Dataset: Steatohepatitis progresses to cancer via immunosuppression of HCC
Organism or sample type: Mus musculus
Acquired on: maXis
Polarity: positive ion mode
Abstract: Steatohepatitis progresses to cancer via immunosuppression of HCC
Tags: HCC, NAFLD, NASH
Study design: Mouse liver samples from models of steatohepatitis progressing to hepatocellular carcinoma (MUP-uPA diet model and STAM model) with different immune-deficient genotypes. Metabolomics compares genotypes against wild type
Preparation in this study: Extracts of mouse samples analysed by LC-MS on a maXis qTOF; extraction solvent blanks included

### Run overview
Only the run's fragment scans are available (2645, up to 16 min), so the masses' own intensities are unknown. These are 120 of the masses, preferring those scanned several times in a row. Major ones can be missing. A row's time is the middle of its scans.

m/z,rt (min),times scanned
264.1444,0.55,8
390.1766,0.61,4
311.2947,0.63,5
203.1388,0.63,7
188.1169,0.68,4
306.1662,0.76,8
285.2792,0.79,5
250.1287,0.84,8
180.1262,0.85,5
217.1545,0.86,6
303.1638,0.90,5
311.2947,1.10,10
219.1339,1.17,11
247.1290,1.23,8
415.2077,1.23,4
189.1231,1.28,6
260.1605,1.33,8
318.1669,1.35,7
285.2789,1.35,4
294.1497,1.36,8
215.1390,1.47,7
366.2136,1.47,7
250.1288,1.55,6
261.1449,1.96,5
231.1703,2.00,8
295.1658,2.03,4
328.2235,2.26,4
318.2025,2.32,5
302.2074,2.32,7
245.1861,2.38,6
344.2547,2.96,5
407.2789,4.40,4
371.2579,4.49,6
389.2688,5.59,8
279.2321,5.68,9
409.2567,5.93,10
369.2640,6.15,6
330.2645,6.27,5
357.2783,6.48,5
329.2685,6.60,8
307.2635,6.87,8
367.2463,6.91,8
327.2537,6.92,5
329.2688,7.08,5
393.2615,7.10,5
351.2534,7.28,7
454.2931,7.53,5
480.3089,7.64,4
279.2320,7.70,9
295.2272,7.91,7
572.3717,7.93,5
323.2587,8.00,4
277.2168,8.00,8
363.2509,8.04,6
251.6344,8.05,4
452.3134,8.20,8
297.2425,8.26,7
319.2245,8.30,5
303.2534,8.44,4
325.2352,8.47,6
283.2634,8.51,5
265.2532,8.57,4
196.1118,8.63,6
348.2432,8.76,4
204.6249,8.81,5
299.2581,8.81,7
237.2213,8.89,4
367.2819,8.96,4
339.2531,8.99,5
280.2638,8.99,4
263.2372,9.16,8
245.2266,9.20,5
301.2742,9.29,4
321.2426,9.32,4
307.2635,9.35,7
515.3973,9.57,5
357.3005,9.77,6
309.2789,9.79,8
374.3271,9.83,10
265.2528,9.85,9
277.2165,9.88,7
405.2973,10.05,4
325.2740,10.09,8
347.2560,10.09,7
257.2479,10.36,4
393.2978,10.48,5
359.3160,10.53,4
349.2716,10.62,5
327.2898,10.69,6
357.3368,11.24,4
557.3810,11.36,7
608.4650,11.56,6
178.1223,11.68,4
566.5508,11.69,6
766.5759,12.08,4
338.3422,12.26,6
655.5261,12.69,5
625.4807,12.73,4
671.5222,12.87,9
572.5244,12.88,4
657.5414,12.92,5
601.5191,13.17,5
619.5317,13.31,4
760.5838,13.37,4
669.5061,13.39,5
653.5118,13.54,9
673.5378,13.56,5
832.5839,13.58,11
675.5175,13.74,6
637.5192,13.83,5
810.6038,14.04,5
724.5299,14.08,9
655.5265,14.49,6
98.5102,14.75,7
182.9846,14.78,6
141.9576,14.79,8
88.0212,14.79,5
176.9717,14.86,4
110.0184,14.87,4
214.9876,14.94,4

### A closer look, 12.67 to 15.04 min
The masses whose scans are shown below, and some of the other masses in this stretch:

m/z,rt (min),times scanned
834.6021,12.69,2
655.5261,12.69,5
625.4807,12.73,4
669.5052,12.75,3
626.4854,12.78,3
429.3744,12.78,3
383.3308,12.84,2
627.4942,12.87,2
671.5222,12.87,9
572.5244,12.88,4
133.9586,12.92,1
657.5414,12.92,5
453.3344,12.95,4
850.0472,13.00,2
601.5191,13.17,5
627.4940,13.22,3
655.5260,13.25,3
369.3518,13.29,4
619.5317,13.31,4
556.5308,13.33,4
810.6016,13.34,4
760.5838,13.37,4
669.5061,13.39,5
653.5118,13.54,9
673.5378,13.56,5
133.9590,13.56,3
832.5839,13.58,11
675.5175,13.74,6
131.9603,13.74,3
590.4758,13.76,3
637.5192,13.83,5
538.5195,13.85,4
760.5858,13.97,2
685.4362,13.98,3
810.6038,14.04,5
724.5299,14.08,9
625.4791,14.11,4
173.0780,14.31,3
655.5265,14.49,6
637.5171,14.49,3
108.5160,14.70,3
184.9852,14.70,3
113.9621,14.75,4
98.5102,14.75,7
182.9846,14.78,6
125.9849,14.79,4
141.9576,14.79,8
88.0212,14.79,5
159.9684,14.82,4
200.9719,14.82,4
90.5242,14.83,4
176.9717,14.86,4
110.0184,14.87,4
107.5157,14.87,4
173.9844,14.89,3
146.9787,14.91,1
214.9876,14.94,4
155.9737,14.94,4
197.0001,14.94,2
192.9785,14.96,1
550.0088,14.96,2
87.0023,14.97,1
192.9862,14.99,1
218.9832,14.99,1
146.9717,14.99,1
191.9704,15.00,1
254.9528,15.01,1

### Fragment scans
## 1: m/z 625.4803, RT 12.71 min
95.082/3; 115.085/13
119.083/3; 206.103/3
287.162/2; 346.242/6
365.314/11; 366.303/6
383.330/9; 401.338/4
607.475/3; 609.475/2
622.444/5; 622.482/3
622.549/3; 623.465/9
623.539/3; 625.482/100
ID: Ion formula probably C40H65O5+. A better scan would help confirm this.

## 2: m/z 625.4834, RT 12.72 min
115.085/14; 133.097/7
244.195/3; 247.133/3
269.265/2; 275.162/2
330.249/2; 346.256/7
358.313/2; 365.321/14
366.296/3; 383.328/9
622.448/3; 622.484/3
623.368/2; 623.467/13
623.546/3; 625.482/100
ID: Ion formula probably C40H65O5+. A better scan would help confirm this.

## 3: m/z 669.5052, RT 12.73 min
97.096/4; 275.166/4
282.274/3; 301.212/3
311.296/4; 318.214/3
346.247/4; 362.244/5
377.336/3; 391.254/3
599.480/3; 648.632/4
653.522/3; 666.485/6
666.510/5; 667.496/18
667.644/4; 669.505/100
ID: Ion formula probably C40H70NaO6+. This ion alone may not settle the call.

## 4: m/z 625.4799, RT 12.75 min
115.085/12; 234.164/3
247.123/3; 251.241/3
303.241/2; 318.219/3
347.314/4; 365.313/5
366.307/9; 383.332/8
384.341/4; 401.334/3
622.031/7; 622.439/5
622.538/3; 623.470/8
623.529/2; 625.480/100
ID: Ion formula probably C40H65O5+. A better scan would help confirm this.

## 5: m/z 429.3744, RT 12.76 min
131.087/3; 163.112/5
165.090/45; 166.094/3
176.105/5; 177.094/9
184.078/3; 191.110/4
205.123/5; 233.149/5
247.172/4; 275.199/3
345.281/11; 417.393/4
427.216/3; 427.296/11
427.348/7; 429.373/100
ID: Composition C29H49O2+; not identified further. A better scan would help confirm this.

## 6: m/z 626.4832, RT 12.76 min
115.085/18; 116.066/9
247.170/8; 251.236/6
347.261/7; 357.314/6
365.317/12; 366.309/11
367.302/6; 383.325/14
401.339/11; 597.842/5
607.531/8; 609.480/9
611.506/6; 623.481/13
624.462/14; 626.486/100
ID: No annotation.

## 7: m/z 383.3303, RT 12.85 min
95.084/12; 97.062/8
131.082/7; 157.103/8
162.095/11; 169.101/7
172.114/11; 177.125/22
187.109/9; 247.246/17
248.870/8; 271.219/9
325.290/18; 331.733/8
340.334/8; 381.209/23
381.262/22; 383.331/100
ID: Ion formula probably C27H43O+. A better scan would help confirm this.

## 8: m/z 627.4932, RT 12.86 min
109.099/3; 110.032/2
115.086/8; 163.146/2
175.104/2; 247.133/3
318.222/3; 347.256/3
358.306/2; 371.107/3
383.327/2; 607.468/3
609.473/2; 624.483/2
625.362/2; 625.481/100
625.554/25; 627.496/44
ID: Ion formula probably C38H68NaO5+. A better scan would help confirm this.

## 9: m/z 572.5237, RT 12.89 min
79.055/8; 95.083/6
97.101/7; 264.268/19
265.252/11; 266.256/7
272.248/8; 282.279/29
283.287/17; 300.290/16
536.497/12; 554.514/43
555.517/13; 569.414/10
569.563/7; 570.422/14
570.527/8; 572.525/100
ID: A weak lead: Cer 34:0;O4, C34H69NO5, [M+H]+. (p = 0.51).
Peak formulas, by exact mass:
- m/z 572.525 C34H70NO5+ precursor
- m/z 554.514 C34H68NO4+ (loss of H2O)
- m/z 282.279 C18H36NO+
- m/z 272.248 C20H32+•
- m/z 265.252 C18H33O+
- m/z 264.268 C18H34N+
- m/z 97.101 C7H13+
- m/z 79.055 C6H7+

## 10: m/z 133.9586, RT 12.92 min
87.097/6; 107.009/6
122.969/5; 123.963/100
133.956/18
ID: Reads as inorganic or metal-containing ion. A better scan would help confirm this. (p = 0.77)

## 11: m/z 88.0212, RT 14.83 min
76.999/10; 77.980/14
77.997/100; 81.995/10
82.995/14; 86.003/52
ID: Composition C3H6NS+; not identified further. A better scan would help confirm this.

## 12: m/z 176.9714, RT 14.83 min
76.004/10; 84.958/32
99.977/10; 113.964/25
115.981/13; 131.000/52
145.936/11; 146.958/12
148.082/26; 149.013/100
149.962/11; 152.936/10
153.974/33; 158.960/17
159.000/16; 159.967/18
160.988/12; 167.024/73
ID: Ion formula probably CH7O6P2+. Some main peaks are unassigned, so the spectrum may be mixed.

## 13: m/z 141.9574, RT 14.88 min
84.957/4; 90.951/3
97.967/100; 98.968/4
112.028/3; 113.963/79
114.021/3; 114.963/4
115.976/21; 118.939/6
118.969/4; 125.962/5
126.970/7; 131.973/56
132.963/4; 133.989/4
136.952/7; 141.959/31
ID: Reads as inorganic or metal-containing ion. (p = 0.80)

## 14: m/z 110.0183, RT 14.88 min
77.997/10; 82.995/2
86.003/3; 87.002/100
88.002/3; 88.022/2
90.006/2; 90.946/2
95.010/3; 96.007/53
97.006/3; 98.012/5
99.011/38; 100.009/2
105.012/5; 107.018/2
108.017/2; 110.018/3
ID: Reads as inorganic or metal-containing ion. (p = 0.81)

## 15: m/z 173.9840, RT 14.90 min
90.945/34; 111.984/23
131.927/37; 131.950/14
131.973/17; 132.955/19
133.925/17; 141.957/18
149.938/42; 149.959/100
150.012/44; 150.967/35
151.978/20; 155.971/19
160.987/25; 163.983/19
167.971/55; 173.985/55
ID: Reads as inorganic or metal-containing ion. (p = 0.80)

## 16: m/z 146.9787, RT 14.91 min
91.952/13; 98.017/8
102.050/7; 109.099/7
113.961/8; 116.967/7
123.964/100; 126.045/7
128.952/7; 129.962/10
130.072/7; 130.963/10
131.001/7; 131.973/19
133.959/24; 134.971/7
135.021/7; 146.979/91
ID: Reads as inorganic or metal-containing ion. (p = 0.65)

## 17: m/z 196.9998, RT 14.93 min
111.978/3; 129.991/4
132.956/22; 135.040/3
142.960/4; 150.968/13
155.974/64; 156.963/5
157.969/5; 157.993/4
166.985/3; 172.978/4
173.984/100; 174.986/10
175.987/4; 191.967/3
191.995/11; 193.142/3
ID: Reads as inorganic or metal-containing ion. (p = 0.80)

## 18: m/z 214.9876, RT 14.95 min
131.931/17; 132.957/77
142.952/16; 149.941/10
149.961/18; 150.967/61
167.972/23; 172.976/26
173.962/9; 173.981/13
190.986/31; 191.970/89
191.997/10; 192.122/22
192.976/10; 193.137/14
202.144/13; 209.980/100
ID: Reads as inorganic or metal-containing ion. (p = 0.80)

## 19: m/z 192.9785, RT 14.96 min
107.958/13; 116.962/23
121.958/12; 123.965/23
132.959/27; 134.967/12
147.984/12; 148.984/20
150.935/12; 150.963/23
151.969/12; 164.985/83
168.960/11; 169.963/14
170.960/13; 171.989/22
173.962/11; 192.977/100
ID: Reads as inorganic or metal-containing ion. (p = 0.65)

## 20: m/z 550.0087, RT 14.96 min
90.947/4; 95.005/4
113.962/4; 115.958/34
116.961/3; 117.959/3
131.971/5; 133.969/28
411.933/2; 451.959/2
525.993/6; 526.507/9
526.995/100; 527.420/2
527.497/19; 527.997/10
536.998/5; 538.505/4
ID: Reads as inorganic or metal-containing ion. A better scan would help confirm this. (p = 0.77)

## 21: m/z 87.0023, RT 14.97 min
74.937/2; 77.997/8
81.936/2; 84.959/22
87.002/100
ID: Reads as inorganic or metal-containing ion. (p = 0.80)

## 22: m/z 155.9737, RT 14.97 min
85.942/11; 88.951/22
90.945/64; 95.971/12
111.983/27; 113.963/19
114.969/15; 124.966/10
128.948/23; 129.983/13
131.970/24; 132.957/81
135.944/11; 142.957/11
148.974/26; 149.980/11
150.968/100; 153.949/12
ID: Reads as inorganic or metal-containing ion. (p = 0.65)

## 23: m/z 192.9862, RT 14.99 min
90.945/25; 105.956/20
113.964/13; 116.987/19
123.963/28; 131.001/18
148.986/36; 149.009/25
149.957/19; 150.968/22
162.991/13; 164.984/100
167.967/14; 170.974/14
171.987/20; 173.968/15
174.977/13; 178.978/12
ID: Reads as inorganic or metal-containing ion. (p = 0.65)

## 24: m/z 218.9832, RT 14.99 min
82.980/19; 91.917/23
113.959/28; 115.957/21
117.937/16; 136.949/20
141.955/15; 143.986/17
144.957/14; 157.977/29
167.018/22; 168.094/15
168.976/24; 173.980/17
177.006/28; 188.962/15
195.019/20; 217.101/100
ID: Reads as inorganic or metal-containing ion. (p = 0.65)

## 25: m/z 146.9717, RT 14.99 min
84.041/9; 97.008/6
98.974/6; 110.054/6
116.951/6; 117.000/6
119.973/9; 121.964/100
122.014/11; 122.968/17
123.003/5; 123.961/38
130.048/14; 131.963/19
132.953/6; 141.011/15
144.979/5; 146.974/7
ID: Ion formula probably C5HClN2Na+. Some main peaks are unassigned, so the spectrum may be mixed.

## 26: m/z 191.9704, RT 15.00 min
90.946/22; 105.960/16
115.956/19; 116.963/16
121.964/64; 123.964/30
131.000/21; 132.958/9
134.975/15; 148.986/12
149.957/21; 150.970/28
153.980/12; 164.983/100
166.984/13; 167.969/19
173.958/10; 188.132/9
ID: Reads as inorganic or metal-containing ion. (p = 0.65)

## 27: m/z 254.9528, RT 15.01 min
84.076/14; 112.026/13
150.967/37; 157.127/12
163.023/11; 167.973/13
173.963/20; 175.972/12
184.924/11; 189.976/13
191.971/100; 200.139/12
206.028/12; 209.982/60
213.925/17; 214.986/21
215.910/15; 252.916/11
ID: Reads as inorganic or metal-containing ion. (p = 0.65)

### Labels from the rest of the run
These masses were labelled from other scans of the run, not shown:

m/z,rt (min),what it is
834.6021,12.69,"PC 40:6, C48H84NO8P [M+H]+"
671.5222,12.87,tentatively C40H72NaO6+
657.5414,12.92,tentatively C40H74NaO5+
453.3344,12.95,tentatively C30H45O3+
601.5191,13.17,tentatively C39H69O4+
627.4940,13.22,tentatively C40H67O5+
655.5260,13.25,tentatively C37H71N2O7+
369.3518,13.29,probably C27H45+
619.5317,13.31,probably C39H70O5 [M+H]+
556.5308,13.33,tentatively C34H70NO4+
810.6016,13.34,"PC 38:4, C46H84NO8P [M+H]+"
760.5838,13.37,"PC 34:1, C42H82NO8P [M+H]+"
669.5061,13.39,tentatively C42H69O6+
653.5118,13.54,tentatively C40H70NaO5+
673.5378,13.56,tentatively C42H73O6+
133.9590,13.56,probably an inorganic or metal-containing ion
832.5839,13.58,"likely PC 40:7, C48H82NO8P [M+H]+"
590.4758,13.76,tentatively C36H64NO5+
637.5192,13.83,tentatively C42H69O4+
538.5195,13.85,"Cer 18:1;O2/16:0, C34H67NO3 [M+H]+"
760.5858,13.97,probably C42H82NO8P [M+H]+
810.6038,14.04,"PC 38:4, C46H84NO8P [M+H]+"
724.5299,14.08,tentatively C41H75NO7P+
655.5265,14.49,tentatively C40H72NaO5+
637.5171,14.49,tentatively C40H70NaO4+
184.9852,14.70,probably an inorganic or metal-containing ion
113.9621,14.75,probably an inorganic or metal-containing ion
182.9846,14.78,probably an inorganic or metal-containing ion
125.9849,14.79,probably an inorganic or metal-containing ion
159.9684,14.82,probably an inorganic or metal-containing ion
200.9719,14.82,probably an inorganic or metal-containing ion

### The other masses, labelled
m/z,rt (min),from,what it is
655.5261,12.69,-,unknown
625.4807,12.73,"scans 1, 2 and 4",tentatively C40H65O5+
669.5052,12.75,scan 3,tentatively C40H70NaO6+
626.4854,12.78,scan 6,unknown
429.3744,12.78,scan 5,probably C29H49O2+
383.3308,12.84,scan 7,tentatively C27H43O+
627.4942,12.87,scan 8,tentatively C38H68NaO5+
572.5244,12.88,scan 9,"tentatively Cer 34:0;O4, C34H69NO5 [M+H]+"
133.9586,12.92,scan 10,probably an inorganic or metal-containing ion
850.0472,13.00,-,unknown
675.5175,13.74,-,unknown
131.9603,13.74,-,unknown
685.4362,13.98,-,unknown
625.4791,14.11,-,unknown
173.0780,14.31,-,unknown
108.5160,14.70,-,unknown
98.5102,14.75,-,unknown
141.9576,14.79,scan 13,probably an inorganic or metal-containing ion
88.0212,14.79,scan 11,probably C3H6NS+
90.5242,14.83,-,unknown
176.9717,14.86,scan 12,tentatively CH7O6P2+ (the spectrum may be mixed)
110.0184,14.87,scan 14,probably an inorganic or metal-containing ion
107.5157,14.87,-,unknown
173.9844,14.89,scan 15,probably an inorganic or metal-containing ion
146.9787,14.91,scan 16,probably an inorganic or metal-containing ion
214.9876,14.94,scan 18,probably an inorganic or metal-containing ion
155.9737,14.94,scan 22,probably an inorganic or metal-containing ion
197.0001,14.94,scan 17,probably an inorganic or metal-containing ion
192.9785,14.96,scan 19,probably an inorganic or metal-containing ion
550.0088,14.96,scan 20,probably an inorganic or metal-containing ion
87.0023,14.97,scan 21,probably an inorganic or metal-containing ion
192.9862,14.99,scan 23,probably an inorganic or metal-containing ion
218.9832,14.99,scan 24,probably an inorganic or metal-containing ion
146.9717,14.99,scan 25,tentatively C5HClN2Na+ (the spectrum may be mixed)
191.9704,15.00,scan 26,probably an inorganic or metal-containing ion
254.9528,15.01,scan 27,probably an inorganic or metal-containing ion